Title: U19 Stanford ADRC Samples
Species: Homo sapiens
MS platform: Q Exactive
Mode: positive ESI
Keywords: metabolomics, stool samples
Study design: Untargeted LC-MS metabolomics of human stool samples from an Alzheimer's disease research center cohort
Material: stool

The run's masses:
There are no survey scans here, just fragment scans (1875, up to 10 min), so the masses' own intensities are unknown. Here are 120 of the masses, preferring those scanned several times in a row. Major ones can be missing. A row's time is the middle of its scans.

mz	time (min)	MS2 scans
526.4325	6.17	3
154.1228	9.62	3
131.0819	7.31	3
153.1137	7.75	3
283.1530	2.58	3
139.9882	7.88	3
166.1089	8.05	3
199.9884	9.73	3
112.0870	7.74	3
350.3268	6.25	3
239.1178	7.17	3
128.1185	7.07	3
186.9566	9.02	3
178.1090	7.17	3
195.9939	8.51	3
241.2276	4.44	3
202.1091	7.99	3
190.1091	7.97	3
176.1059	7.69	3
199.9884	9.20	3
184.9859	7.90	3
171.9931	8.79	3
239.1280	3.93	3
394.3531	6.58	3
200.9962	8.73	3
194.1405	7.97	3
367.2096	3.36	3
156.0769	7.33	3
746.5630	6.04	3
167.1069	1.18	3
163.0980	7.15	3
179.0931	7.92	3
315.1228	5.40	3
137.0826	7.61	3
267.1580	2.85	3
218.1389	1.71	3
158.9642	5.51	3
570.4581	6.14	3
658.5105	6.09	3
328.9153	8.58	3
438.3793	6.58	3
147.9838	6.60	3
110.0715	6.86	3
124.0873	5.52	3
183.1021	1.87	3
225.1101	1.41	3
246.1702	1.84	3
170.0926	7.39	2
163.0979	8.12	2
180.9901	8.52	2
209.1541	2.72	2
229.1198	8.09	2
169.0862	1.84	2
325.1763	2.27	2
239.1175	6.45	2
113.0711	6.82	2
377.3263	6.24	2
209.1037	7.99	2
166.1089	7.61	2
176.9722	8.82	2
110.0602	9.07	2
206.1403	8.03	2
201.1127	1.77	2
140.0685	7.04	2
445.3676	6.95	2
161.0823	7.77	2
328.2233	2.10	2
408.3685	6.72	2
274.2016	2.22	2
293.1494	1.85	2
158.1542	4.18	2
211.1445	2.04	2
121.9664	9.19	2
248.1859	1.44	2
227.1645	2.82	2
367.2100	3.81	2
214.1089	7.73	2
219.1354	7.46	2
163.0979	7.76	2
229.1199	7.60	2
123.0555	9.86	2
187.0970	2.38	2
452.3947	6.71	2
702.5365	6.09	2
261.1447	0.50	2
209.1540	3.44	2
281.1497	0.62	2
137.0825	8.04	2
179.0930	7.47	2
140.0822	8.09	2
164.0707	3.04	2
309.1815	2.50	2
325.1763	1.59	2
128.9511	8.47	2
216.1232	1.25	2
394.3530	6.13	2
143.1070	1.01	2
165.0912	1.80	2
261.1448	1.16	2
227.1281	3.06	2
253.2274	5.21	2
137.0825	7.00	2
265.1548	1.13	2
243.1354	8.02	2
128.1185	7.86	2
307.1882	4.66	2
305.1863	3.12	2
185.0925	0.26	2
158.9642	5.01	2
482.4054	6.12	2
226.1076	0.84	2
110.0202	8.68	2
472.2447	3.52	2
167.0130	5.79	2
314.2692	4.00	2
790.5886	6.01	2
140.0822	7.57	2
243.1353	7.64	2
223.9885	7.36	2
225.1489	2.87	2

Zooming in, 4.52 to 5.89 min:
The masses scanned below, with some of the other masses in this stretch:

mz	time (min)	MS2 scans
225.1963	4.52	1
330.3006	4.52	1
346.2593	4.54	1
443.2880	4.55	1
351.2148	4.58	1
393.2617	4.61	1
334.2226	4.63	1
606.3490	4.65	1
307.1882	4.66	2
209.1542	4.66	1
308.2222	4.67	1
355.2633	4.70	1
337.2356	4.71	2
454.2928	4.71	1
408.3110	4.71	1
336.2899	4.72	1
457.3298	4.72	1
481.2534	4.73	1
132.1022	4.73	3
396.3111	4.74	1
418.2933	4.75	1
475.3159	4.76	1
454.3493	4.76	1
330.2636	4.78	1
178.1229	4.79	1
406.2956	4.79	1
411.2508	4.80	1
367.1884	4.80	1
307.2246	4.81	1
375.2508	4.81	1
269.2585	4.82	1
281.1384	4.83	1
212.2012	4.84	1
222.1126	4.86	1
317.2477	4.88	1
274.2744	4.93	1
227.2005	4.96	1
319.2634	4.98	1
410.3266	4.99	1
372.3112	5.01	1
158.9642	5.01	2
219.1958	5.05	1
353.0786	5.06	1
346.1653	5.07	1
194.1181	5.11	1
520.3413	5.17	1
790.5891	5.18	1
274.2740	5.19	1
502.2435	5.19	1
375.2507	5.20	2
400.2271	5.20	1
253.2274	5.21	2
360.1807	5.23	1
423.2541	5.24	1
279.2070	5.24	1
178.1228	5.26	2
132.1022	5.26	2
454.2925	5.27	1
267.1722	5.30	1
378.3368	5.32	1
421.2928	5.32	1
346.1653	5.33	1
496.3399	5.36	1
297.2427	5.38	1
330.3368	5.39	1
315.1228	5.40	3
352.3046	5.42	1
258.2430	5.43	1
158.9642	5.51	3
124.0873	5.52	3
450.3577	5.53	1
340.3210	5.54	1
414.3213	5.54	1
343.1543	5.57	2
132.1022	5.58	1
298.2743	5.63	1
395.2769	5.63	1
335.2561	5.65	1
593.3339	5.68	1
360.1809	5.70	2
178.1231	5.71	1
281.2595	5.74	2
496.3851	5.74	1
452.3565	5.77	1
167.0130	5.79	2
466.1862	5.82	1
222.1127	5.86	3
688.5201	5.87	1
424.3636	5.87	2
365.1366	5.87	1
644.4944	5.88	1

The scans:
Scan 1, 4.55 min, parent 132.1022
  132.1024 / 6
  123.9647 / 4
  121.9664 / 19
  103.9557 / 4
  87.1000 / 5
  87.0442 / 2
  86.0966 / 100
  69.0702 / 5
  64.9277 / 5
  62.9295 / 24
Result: Likely formula C6H13NO2 ([M+H]+, ion C6H14NO2+). (p = 1.00). Class: Carboxylic acids and derivatives.
Assigned peaks: 69.0702 C5H9+ (CH5NO2 lost); 86.0966 C5H12N+ (CH2O2 lost); 132.1024 C6H14NO2+ precursor
Chance of each structure for C6H13NO2 [M+H]+: 34% Leucine, CC(C)CC(N)C(=O)O; 13% Isoleucine, CCC(C)C(N)C(=O)O; 53% none of these

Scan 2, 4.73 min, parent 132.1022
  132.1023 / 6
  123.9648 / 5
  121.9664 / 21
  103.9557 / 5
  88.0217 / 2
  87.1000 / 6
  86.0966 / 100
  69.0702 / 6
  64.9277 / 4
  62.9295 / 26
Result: Likely formula C6H13NO2 ([M+H]+, ion C6H14NO2+). (p = 1.00). Class: Carboxylic acids and derivatives.
Assigned peaks: 69.0702 C5H9+ (CH5NO2 lost); 86.0966 C5H12N+ (CH2O2 lost); 132.1023 C6H14NO2+ precursor
Chance of each structure for C6H13NO2 [M+H]+: 34% Leucine, CC(C)CC(N)C(=O)O; 13% Isoleucine, CCC(C)C(N)C(=O)O; 53% none of these

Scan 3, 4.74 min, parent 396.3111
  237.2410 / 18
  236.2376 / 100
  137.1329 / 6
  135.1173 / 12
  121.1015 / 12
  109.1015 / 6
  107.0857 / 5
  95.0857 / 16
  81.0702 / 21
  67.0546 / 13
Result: Ion formula C23H42NO4+; adduct and structure open. (p = 0.94).
Assigned peaks: 67.0546 C5H7+; 81.0702 C6H9+; 95.0857 C7H11+; 107.0857 C8H11+; 109.1015 C8H13+; 121.1015 C9H13+; 135.1173 C10H15+; 137.1329 C10H17+; 236.2376 C16H30N+

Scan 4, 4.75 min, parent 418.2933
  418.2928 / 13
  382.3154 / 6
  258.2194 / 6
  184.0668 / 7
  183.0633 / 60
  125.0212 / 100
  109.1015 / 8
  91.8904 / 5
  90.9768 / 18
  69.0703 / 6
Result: Ion formula C23H41NNaO4+; adduct and structure open. Another ion of the same compound would help confirm this. (p = 0.92).
Assigned peaks: 69.0703 C5H9+; 109.1015 C8H13+; 125.0212 C4H6NaO3+; 183.0633 C7H12NaO4+; 258.2194 C16H29NNa+; 418.2928 C23H41NNaO4+ precursor

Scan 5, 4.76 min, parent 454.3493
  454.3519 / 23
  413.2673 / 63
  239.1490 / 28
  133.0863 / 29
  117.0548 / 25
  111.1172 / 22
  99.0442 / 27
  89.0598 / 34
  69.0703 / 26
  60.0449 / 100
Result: Small ions: 133.0863 C6H13O3+, 117.0548 C5H9O3+, 111.1172 C8H15+, 99.0442 C5H7O2+, 89.0598 C4H9O2+, 69.0703 C5H9+, 60.0449 C2H6NO+. Possible markers: 133.0863 (polyethylene glycol unit), 89.0598 (polyethylene glycol unit).

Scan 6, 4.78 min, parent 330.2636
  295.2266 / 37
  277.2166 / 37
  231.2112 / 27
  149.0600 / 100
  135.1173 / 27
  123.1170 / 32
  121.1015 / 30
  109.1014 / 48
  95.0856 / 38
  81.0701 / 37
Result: Likely formula C18H32O4 ([M+NH4]+, ion C18H36NO4+). (p = 0.84).
Assigned peaks: 81.0701 C6H9+; 95.0856 C7H11+; 109.1014 C8H13+; 121.1015 C9H13+; 123.1170 C9H15+; 135.1173 C10H15+; 149.0600 C9H9O2+; 231.2112 C17H27+; 277.2166 C18H29O2+ (2 H2O + NH3 lost); 295.2266 C18H31O3+ (H2O + NH3 lost)

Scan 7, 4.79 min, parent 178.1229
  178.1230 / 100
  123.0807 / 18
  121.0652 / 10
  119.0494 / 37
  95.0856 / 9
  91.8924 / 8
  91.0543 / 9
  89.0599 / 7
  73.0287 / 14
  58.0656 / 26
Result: Ion formula C11H16NO+; adduct and structure open. (p = 1.00).
Assigned peaks: 58.0656 C3H8N+; 91.0543 C7H7+ (C4H9NO lost); 95.0856 C7H11+ (C4H5NO lost); 119.0494 C8H7O+ (C3H9N lost); 121.0652 C8H9O+ (C3H7N lost); 123.0807 C8H11O+ (C3H5N lost); 178.1230 C11H16NO+ precursor
Chance of each structure for C11H16NO [M]+: 29% (2-formylphenyl)methyl-trimethylazanium, C[N+](C)(C)Cc1ccccc1C=O; 16% trimethyl(phenacyl)azanium, C[N+](C)(C)CC(=O)c1ccccc1; 13% (3-formylphenyl)methyl-trimethylazanium, C[N+](C)(C)Cc1cccc(C=O)c1; 5% (4-formylphenyl)methyl-trimethylazanium, C[N+](C)(C)Cc1ccc(C=O)cc1; 37% none of these

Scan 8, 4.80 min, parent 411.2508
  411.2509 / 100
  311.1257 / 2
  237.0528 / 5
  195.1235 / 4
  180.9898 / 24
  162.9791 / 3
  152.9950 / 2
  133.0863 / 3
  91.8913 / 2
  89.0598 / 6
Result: Likely formula C24H36O4 ([M+Na]+, ion C24H36NaO4+). (p = 0.91). Class: Steroids and steroid derivatives. Another ion of the same compound would help confirm this.
Assigned peaks: 311.1257 C17H20NaO4+; 411.2509 C24H36NaO4+ precursor

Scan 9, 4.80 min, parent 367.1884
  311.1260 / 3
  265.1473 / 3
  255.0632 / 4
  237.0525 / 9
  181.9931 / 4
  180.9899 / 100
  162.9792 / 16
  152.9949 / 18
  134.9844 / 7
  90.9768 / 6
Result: Likely formula C16H31O7P ([M+H]+, ion C16H32O7P+). (p = 0.94). Class: Organic phosphonic acids and derivatives.
Assigned peaks: 134.9844 C3H4O4P+; 152.9949 C3H6O5P+; 162.9792 C4H4O5P+; 180.9899 C4H6O6P+; 237.0525 C8H14O6P+
Chance of each structure for C16H31O7P [M+H]+: 7% CCCCOC(=O)CC(C(=O)O)P(=O)(OCCCC)OCCCC (in silico); 5% CCCCOC(=O)CC(C(=O)OCCCC)P(=O)(OCC)OCC (in silico); 88% none of these

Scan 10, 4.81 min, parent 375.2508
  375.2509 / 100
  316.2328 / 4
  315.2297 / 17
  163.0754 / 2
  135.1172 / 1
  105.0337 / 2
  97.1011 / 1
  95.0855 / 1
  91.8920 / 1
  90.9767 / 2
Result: Likely formula C21H36O4 ([M+Na]+, ion C21H36NaO4+). (p = 0.97).
Assigned peaks: 95.0855 C7H11+; 97.1011 C7H13+; 105.0337 C7H5O+; 135.1172 C10H15+; 163.0754 C10H11O2+; 315.2297 C19H32NaO2+ (C2H4O2 lost); 375.2509 C21H36NaO4+ precursor

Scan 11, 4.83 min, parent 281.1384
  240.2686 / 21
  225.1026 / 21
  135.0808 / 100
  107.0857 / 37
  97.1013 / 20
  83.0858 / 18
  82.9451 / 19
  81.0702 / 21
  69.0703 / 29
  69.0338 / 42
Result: Ion formula C15H21O5+; adduct and structure open. (p = 0.99).
Assigned peaks: 69.0338 C4H5O+; 69.0703 C5H9+; 81.0702 C6H9+; 83.0858 C6H11+; 97.1013 C7H13+; 107.0857 C8H11+; 135.0808 C9H11O+

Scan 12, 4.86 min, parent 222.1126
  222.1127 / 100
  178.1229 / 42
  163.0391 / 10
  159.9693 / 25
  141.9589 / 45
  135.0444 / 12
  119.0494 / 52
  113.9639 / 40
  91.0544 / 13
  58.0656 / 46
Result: Ion formula C12H16NO3+; adduct and structure open. (p = 1.00).
Assigned peaks: 58.0656 C3H8N+; 91.0544 C7H7+; 119.0494 C8H7O+; 135.0444 C8H7O2+ (C4H9NO lost); 163.0391 C9H7O3+ (C3H9N lost); 178.1229 C11H16NO+ (CO2 lost); 222.1127 C12H16NO3+ precursor

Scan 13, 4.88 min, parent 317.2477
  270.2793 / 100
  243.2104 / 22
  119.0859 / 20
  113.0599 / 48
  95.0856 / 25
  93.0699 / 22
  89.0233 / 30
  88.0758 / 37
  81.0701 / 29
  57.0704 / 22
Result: Ion formula probably C21H33O2+. (p = 0.75).
Assigned peaks: 57.0704 C4H9+; 81.0701 C6H9+; 93.0699 C7H9+; 95.0856 C7H11+; 113.0599 C6H9O2+; 119.0859 C9H11+; 243.2104 C18H27+ (C3H6O2 lost)

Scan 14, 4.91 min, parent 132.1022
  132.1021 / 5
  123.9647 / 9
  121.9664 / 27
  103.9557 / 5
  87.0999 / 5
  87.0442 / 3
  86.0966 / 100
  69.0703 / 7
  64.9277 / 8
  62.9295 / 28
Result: Likely formula C6H13NO2 ([M+H]+, ion C6H14NO2+). (p = 1.00). Class: Carboxylic acids and derivatives.
Assigned peaks: 69.0703 C5H9+ (CH5NO2 lost); 86.0966 C5H12N+ (CH2O2 lost); 132.1021 C6H14NO2+ precursor
Chance of each structure for C6H13NO2 [M+H]+: 34% Leucine, CC(C)CC(N)C(=O)O; 13% Isoleucine, CCC(C)C(N)C(=O)O; 53% none of these

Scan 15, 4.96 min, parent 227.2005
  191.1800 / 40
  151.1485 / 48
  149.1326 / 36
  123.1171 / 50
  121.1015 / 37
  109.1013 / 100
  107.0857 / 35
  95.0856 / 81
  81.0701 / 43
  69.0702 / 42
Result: Likely formula C14H26O2 ([M+H]+, ion C14H27O2+). (p = 0.93).
Assigned peaks: 69.0702 C5H9+; 81.0701 C6H9+; 95.0856 C7H11+; 107.0857 C8H11+; 109.1013 C8H13+; 121.1015 C9H13+; 123.1171 C9H15+; 149.1326 C11H17+; 151.1485 C11H19+ (C3H8O2 lost); 191.1800 C14H23+ (2 H2O lost)

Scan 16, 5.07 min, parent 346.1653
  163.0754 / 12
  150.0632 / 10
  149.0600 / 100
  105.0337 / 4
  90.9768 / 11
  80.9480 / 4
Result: Likely formula C19H20O5 ([M+NH4]+, ion C19H24NO5+). (p = 0.97).
Assigned peaks: 105.0337 C7H5O+; 149.0600 C9H9O2+; 163.0754 C10H11O2+
Chance of each structure for C19H20O5 [M+NH4]+: 29% 3-(2-benzoyloxyethoxy)propyl benzoate, O=C(OCCCOCCOC(=O)c1ccccc1)c1ccccc1; 20% 2-(2-benzoyloxypropoxy)ethyl benzoate, CC(COCCOC(=O)c1ccccc1)OC(=O)c1ccccc1; 6% 2-(1-benzoyloxypropan-2-yloxy)ethyl benzoate, CC(COC(=O)c1ccccc1)OCCOC(=O)c1ccccc1; 45% none of these

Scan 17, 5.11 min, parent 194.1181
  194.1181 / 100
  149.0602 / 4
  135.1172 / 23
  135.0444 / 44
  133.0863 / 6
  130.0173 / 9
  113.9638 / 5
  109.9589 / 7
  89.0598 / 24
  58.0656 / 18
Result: Ion formula C11H16NO2+; adduct and structure open. (p = 0.99).
Assigned peaks: 58.0656 C3H8N+; 135.0444 C8H7O2+ (C3H9N lost); 135.1172 C10H15+ (CHNO2 lost); 149.0602 C9H9O2+ (C2H7N lost); 194.1181 C11H16NO2+ precursor
Chance of each structure: 22% (3-carboxyphenyl)methyl-trimethylazanium, C[N+](C)(C)Cc1cccc(C(=O)O)c1 as [M]+; 17% (4-carboxyphenyl)methyl-trimethylazanium, C[N+](C)(C)Cc1ccc(C(=O)O)cc1 as [M]+; 11% 1,3-Benzodioxolylbutanamine, CCC(N)Cc1ccc2c(c1)OCO2 as [M+H]+; 3% C[N+](C)(C)CC(=O)c1ccc(O)cc1 as [M]+ (in silico); 47% none of these

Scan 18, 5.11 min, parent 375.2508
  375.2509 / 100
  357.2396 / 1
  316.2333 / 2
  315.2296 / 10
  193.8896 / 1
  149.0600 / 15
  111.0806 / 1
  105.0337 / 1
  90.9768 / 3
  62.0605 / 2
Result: Likely formula C21H36O4 ([M+Na]+, ion C21H36NaO4+). (p = 0.92).
Assigned peaks: 105.0337 C7H5O+; 149.0600 C9H9O2+; 315.2296 C19H32NaO2+ (C2H4O2 lost); 357.2396 C21H34NaO3+ (H2O lost); 375.2509 C21H36NaO4+ precursor

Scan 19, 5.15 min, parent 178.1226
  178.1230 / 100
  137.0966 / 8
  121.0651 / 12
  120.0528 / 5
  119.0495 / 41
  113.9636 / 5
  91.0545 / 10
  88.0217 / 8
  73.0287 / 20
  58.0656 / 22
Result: Ion formula C11H16NO+; adduct and structure open. (p = 1.00).
Assigned peaks: 58.0656 C3H8N+; 91.0545 C7H7+ (C4H9NO lost); 119.0495 C8H7O+ (C3H9N lost); 121.0651 C8H9O+ (C3H7N lost); 137.0966 C9H13O+ (C2H3N lost); 178.1230 C11H16NO+ precursor
Chance of each structure for C11H16NO [M]+: 26% trimethyl(phenacyl)azanium, C[N+](C)(C)CC(=O)c1ccccc1; 20% (2-formylphenyl)methyl-trimethylazanium, C[N+](C)(C)Cc1ccccc1C=O; 13% (3-formylphenyl)methyl-trimethylazanium, C[N+](C)(C)Cc1cccc(C=O)c1; 12% [(E)-2-(4-hydroxyphenyl)ethenyl]-trimethylazanium, C[N+](C)(C)C=Cc1ccc(O)cc1; 5% (4-formylphenyl)methyl-trimethylazanium, C[N+](C)(C)Cc1ccc(C=O)cc1; 24% none of these

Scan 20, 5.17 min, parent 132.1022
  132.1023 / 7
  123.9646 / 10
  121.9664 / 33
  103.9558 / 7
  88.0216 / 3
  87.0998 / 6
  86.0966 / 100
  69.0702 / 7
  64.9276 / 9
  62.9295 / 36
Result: Likely formula C6H13NO2 ([M+H]+, ion C6H14NO2+). (p = 1.00).
Assigned peaks: 69.0702 C5H9+ (CH5NO2 lost); 86.0966 C5H12N+ (CH2O2 lost); 132.1023 C6H14NO2+ precursor
Chance of each structure for C6H13NO2 [M+H]+: 34% Leucine, CC(C)CC(N)C(=O)O; 13% Isoleucine, CCC(C)C(N)C(=O)O; 53% none of these

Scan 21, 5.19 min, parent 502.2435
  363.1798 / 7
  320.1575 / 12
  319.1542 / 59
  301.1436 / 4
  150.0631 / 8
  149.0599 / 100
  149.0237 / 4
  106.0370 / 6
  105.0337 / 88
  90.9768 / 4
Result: Likely formula C27H32O8 ([M+NH4]+, ion C27H36NO8+). (p = 0.97).
Assigned peaks: 105.0337 C7H5O+; 149.0237 C8H5O3+; 149.0599 C9H9O2+; 319.1542 C18H23O5+; 363.1798 C20H27O6+
Chance of each structure for C27H32O8 [M+NH4]+: 17% O=C(CCCCCCCC(=O)OCCOC(=O)c1ccccc1)OCCOC(=O)c1ccccc1 (in silico); 83% none of these

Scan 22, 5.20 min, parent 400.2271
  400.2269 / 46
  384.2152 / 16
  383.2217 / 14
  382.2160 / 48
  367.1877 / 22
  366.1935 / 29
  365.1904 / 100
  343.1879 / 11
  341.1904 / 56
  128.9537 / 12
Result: Neutral losses: H2O to 382.2160, H2O + NH3 to 365.1904. Tentative formulas, best first: C27H30NO2+ 0.77; C19H34N3O4S+ 0.15. If right, neutral C27H29NO2, [M+H]+. Assuming C27H30NO2+: fragments: 382.2160 C27H28NO+, 365.1904 C27H25O+, 341.1904 C25H25O+.

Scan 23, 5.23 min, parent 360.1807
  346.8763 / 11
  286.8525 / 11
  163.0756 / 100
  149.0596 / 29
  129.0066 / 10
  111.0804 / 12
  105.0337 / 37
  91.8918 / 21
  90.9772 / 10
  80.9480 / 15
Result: Ion formula C20H26NO5+; adduct and structure open. (p = 0.94).
Assigned peaks: 105.0337 C7H5O+; 111.0804 C7H11O+; 149.0596 C9H9O2+; 163.0756 C10H11O2+

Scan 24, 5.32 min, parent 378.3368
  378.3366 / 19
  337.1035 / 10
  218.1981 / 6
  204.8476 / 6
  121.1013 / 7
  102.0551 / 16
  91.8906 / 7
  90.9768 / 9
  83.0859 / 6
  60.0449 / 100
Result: Ion formula C24H44NO2+; adduct and structure open. (p = 0.98).
Assigned peaks: 60.0449 C2H6NO+; 83.0859 C6H11+; 102.0551 C4H8NO2+; 121.1013 C9H13+; 378.3366 C24H44NO2+ precursor

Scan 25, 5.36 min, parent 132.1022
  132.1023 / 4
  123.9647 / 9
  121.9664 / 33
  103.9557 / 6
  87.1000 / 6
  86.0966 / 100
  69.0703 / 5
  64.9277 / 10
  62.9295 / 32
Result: Likely formula C6H13NO2 ([M+H]+, ion C6H14NO2+). (p = 1.00). Class: Carboxylic acids and derivatives.
Assigned peaks: 69.0703 C5H9+ (CH5NO2 lost); 86.0966 C5H12N+ (CH2O2 lost); 132.1023 C6H14NO2+ precursor
Chance of each structure for C6H13NO2 [M+H]+: 34% Leucine, CC(C)CC(N)C(=O)O; 13% Isoleucine, CCC(C)C(N)C(=O)O; 53% none of these

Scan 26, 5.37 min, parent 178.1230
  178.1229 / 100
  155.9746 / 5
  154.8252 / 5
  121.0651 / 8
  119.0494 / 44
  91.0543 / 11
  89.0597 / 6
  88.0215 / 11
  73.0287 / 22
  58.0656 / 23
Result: Ion formula C11H16NO+; adduct and structure open. (p = 1.00).
Assigned peaks: 58.0656 C3H8N+; 91.0543 C7H7+ (C4H9NO lost); 119.0494 C8H7O+ (C3H9N lost); 121.0651 C8H9O+ (C3H7N lost); 178.1229 C11H16NO+ precursor
Chance of each structure for C11H16NO [M]+: 22% trimethyl(phenacyl)azanium, C[N+](C)(C)CC(=O)c1ccccc1; 14% (2-formylphenyl)methyl-trimethylazanium, C[N+](C)(C)Cc1ccccc1C=O; 10% (3-formylphenyl)methyl-trimethylazanium, C[N+](C)(C)Cc1cccc(C=O)c1; 3% (4-formylphenyl)methyl-trimethylazanium, C[N+](C)(C)Cc1ccc(C=O)cc1; 51% none of these

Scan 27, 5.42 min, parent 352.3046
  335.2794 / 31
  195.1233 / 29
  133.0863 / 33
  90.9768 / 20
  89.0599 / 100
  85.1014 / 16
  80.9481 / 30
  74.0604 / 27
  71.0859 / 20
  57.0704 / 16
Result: Ion formula C18H42NO5+; adduct and structure open. (p = 1.00).
Assigned peaks: 57.0704 C4H9+; 71.0859 C5H11+; 85.1014 C6H13+; 195.1233 C8H19O5+; 335.2794 C18H39O5+ (NH3 lost)

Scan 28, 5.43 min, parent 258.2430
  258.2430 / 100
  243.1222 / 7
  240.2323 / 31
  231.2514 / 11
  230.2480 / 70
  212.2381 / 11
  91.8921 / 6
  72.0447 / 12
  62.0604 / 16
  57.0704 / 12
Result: Likely formula C15H31NO2 ([M+H]+, ion C15H32NO2+). (p = 0.91).
Assigned peaks: 57.0704 C4H9+; 62.0604 C2H8NO+; 72.0447 C3H6NO+; 212.2381 C14H30N+ (CH2O2 lost); 230.2480 C14H32NO+ (CO lost); 240.2323 C15H30NO+ (H2O lost); 258.2430 C15H32NO2+ precursor
Chance of each structure for C15H31NO2 [M+H]+: 20% CCCCCCCCCCCCN(C=O)CCO (in silico); 80% none of these

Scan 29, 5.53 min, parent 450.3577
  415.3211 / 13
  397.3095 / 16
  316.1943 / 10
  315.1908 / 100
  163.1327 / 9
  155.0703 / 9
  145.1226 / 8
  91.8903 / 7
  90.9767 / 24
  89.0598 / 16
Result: Ion formula probably C27H48NO4+. This scan alone may not settle the call. Much of the strong signal is not assigned to this ion.

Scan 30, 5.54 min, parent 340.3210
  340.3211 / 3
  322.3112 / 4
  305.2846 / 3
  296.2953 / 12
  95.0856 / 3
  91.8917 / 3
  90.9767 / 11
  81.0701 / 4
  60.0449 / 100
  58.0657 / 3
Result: Level 3: related to the [M+H]+ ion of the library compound, CCCCCCCCCCCCCCCCCCC(=O)NC(CO)C(=O)O, with -CH2O2 (-46.0055 Da). Likely C21H41NO2, observed as [M+H]+. Treat the relationship as a lead only.
Assigned peaks: 60.0449 C2H6NO+; 81.0701 C6H9+; 95.0856 C7H11+; 322.3112 C21H40NO+ (H2O lost); 340.3211 C21H42NO2+ precursor

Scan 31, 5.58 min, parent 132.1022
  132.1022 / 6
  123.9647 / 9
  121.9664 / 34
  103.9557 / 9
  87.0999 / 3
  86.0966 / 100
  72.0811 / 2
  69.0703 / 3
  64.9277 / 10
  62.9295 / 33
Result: Likely formula C6H13NO2 ([M+H]+, ion C6H14NO2+). (p = 1.00). Class: Carboxylic acids and derivatives.
Assigned peaks: 86.0966 C5H12N+ (CH2O2 lost); 132.1022 C6H14NO2+ precursor
Chance of each structure for C6H13NO2 [M+H]+: 34% Leucine, CC(C)CC(N)C(=O)O; 13% Isoleucine, CCC(C)C(N)C(=O)O; 53% none of these

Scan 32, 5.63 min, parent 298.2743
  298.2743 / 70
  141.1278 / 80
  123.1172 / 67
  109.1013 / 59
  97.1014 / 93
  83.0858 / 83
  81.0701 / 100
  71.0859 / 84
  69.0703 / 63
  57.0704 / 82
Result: Ion formula C18H36NO2+; adduct and structure open. (p = 1.00). Class: Fatty Acyls.
Assigned peaks: 57.0704 C4H9+; 69.0703 C5H9+; 71.0859 C5H11+; 81.0701 C6H9+; 83.0858 C6H11+; 97.1014 C7H13+; 109.1013 C8H13+; 123.1172 C9H15+; 141.1278 C9H17O+; 298.2743 C18H36NO2+ precursor

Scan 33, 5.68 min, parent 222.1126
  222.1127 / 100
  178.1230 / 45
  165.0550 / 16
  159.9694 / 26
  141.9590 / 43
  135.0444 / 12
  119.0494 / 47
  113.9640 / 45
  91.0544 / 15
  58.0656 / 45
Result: Ion formula C12H16NO3+; adduct and structure open. (p = 1.00).
Assigned peaks: 58.0656 C3H8N+; 91.0544 C7H7+; 119.0494 C8H7O+; 135.0444 C8H7O2+ (C4H9NO lost); 165.0550 C9H9O3+ (C3H7N lost); 178.1230 C11H16NO+ (CO2 lost); 222.1127 C12H16NO3+ precursor

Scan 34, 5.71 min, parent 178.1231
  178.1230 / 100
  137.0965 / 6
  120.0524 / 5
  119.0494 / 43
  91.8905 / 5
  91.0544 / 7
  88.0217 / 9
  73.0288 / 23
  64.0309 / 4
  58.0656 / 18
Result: Ion formula C11H16NO+; adduct and structure open. (p = 1.00).
Assigned peaks: 58.0656 C3H8N+; 64.0309 C5H4+•; 91.0544 C7H7+ (C4H9NO lost); 119.0494 C8H7O+ (C3H9N lost); 137.0965 C9H13O+ (C2H3N lost); 178.1230 C11H16NO+ precursor
Chance of each structure for C11H16NO [M]+: 26% trimethyl(phenacyl)azanium, C[N+](C)(C)CC(=O)c1ccccc1; 20% (2-formylphenyl)methyl-trimethylazanium, C[N+](C)(C)Cc1ccccc1C=O; 13% (3-formylphenyl)methyl-trimethylazanium, C[N+](C)(C)Cc1cccc(C=O)c1; 12% [(E)-2-(4-hydroxyphenyl)ethenyl]-trimethylazanium, C[N+](C)(C)C=Cc1ccc(O)cc1; 5% (4-formylphenyl)methyl-trimethylazanium, C[N+](C)(C)Cc1ccc(C=O)cc1; 24% none of these

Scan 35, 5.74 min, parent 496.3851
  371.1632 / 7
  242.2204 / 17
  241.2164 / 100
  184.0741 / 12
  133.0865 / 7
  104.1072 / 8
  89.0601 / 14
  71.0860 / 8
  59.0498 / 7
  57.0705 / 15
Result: Likely formula C25H50O8 ([M+NH4]+, ion C25H54NO8+). (p = 0.96). Class: Fatty Acyls.
Assigned peaks: 57.0705 C4H9+; 59.0498 C3H7O+; 71.0860 C5H11+; 89.0601 C4H9O2+; 133.0865 C6H13O3+; 241.2164 C15H29O2+
Chance of each structure for C25H50O8 [M+NH4]+: 14% CCCCCCCCCCCCC(=O)OCCOCCOCCOCCOCCOCCO (in silico); 5% CC(C)CCCCCCCCCC(=O)OCCOCCOCCOCCOCCOCCO (in silico); 81% none of these

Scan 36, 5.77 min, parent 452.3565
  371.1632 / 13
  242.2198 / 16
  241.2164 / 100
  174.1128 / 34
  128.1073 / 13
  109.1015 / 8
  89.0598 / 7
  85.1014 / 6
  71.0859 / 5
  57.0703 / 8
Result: Ion formula probably C23H50NO7+. This scan alone may not settle the call. (p = 0.75).
Assigned peaks: 57.0703 C4H9+; 71.0859 C5H11+; 85.1014 C6H13+; 89.0598 C4H9O2+; 109.1015 C8H13+; 174.1128 C8H16NO3+; 241.2164 C15H29O2+

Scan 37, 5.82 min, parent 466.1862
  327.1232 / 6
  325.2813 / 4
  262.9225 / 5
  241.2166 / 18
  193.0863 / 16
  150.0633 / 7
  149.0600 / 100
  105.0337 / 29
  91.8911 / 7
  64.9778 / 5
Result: Likely formula C26H24O7 ([M+NH4]+, ion C26H28NO7+). (p = 0.96).
Assigned peaks: 105.0337 C7H5O+; 149.0600 C9H9O2+; 193.0863 C11H13O3+; 327.1232 C19H19O5+
Chance of each structure for C26H24O7 [M+NH4]+: 11% O=C(OCCOCCOC(=O)c1ccccc1COC(=O)c1ccccc1)c1ccccc1 (in silico); 89% none of these

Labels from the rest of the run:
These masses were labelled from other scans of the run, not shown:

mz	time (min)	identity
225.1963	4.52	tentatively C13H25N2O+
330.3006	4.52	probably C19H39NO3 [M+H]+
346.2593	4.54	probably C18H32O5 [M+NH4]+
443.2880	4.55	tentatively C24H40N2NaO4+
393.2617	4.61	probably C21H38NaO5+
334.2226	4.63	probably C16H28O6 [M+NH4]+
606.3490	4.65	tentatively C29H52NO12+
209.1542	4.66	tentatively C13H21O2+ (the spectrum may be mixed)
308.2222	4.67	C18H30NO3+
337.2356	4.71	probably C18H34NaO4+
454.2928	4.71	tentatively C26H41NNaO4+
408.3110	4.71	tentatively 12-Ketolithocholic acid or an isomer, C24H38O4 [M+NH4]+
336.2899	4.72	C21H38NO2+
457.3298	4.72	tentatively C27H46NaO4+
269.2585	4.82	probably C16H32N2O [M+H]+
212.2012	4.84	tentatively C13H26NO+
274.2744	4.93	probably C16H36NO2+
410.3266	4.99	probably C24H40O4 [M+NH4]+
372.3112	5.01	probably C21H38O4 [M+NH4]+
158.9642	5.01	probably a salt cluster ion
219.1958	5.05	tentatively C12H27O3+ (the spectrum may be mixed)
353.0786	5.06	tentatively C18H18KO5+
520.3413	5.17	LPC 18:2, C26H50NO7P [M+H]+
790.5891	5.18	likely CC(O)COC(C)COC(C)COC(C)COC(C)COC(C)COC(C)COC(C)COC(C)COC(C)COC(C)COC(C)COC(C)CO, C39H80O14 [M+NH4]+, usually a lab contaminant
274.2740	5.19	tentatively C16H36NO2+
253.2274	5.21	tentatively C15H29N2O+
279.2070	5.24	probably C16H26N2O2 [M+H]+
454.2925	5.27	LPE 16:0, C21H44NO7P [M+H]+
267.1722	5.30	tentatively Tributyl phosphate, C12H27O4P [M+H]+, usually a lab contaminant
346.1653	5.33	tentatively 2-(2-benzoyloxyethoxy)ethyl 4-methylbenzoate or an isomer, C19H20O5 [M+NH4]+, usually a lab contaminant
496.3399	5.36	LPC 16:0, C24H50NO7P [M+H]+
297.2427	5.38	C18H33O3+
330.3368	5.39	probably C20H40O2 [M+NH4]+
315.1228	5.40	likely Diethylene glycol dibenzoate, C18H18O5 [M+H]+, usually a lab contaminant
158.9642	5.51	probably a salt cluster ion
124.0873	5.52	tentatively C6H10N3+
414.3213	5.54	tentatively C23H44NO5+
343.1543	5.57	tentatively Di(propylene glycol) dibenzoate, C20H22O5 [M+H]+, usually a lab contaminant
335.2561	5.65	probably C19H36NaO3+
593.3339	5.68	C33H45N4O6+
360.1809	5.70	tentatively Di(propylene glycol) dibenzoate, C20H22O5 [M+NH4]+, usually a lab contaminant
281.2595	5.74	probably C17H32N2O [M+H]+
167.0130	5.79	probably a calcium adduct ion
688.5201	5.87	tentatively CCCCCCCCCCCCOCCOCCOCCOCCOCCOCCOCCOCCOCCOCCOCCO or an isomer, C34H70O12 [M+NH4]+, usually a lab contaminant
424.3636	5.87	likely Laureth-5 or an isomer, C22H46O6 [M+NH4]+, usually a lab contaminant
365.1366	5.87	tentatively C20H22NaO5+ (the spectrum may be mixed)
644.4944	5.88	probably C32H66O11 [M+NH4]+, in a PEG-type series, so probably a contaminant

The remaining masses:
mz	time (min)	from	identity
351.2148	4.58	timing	probably [M+Na]+ of the molecule that gives 346.2593 (C18H32O5)
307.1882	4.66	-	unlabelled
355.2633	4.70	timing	probably [M+H-2H2O]+ of the molecule that gives 408.3110 (tentatively 12-Ketolithocholic acid or an isomer)
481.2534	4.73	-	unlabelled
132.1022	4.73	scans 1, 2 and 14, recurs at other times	probably C6H13NO2 [M+H]+ (perhaps background, or a peak's tail)
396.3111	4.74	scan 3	C23H42NO4+
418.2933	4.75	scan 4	probably C23H41NNaO4+
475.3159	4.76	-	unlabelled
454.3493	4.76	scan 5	unlabelled
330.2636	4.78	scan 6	probably C18H32O4 [M+NH4]+
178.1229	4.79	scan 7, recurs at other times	C11H16NO+ (perhaps background, or a peak's tail)
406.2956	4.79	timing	probably [M+NH4]+ of the molecule that gives 411.2508 (C24H36O4)
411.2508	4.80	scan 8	probably C24H36O4 [M+Na]+
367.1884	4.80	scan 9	probably C16H31O7P [M+H]+
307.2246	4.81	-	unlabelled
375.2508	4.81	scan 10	probably C21H36O4 [M+Na]+
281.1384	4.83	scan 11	C15H21O5+
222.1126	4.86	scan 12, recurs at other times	C12H16NO3+ (perhaps background, or a peak's tail)
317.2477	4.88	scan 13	tentatively C21H33O2+
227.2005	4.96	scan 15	probably C14H26O2 [M+H]+
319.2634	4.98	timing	probably [M+H-2H2O]+ of the molecule that gives 372.3112 (C21H38O4)
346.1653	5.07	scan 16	probably C19H20O5 [M+NH4]+
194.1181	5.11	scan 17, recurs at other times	C11H16NO2+ (perhaps background, or a peak's tail)
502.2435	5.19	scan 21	probably C27H32O8 [M+NH4]+
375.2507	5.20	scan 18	probably C21H36O4 [M+Na]+
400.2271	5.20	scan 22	unlabelled
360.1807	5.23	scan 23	C20H26NO5+
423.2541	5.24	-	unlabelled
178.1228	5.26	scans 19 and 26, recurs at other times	C11H16NO+ (perhaps background, or a peak's tail)
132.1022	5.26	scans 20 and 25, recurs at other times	probably C6H13NO2 [M+H]+ (perhaps background, or a peak's tail)
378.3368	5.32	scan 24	C24H44NO2+
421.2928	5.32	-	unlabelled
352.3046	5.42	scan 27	C18H42NO5+
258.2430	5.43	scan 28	probably C15H31NO2 [M+H]+
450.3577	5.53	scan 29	tentatively C27H48NO4+ (the spectrum may be mixed)
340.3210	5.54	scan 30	probably C21H41NO2 [M+H]+
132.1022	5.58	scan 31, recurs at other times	probably C6H13NO2 [M+H]+ (perhaps background, or a peak's tail)
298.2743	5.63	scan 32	C18H36NO2+
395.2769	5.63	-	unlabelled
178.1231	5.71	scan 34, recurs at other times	C11H16NO+ (perhaps background, or a peak's tail)
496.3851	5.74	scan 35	probably C25H50O8 [M+NH4]+
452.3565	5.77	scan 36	tentatively C23H50NO7+
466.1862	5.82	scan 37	probably C26H24O7 [M+NH4]+
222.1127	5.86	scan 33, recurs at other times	C12H16NO3+ (perhaps background, or a peak's tail)

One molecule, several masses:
- At 4.54 min, 2 masses probably come from one molecule, C18H32O5: 346.2593 [M+NH4]+ and 351.2148 [M+Na]+.
- At 4.71 min, 2 masses probably come from one molecule, tentatively 12-Ketolithocholic acid or an isomer (C24H38O4): 408.3110 [M+NH4]+ and 355.2633 [M+H-2H2O]+.
- At 4.80 min, 2 masses probably come from one molecule, C24H36O4: 411.2508 [M+Na]+ and 406.2956 [M+NH4]+.
- At 5.01 min, 2 masses probably come from one molecule, C21H38O4: 372.3112 [M+NH4]+ and 319.2634 [M+H-2H2O]+.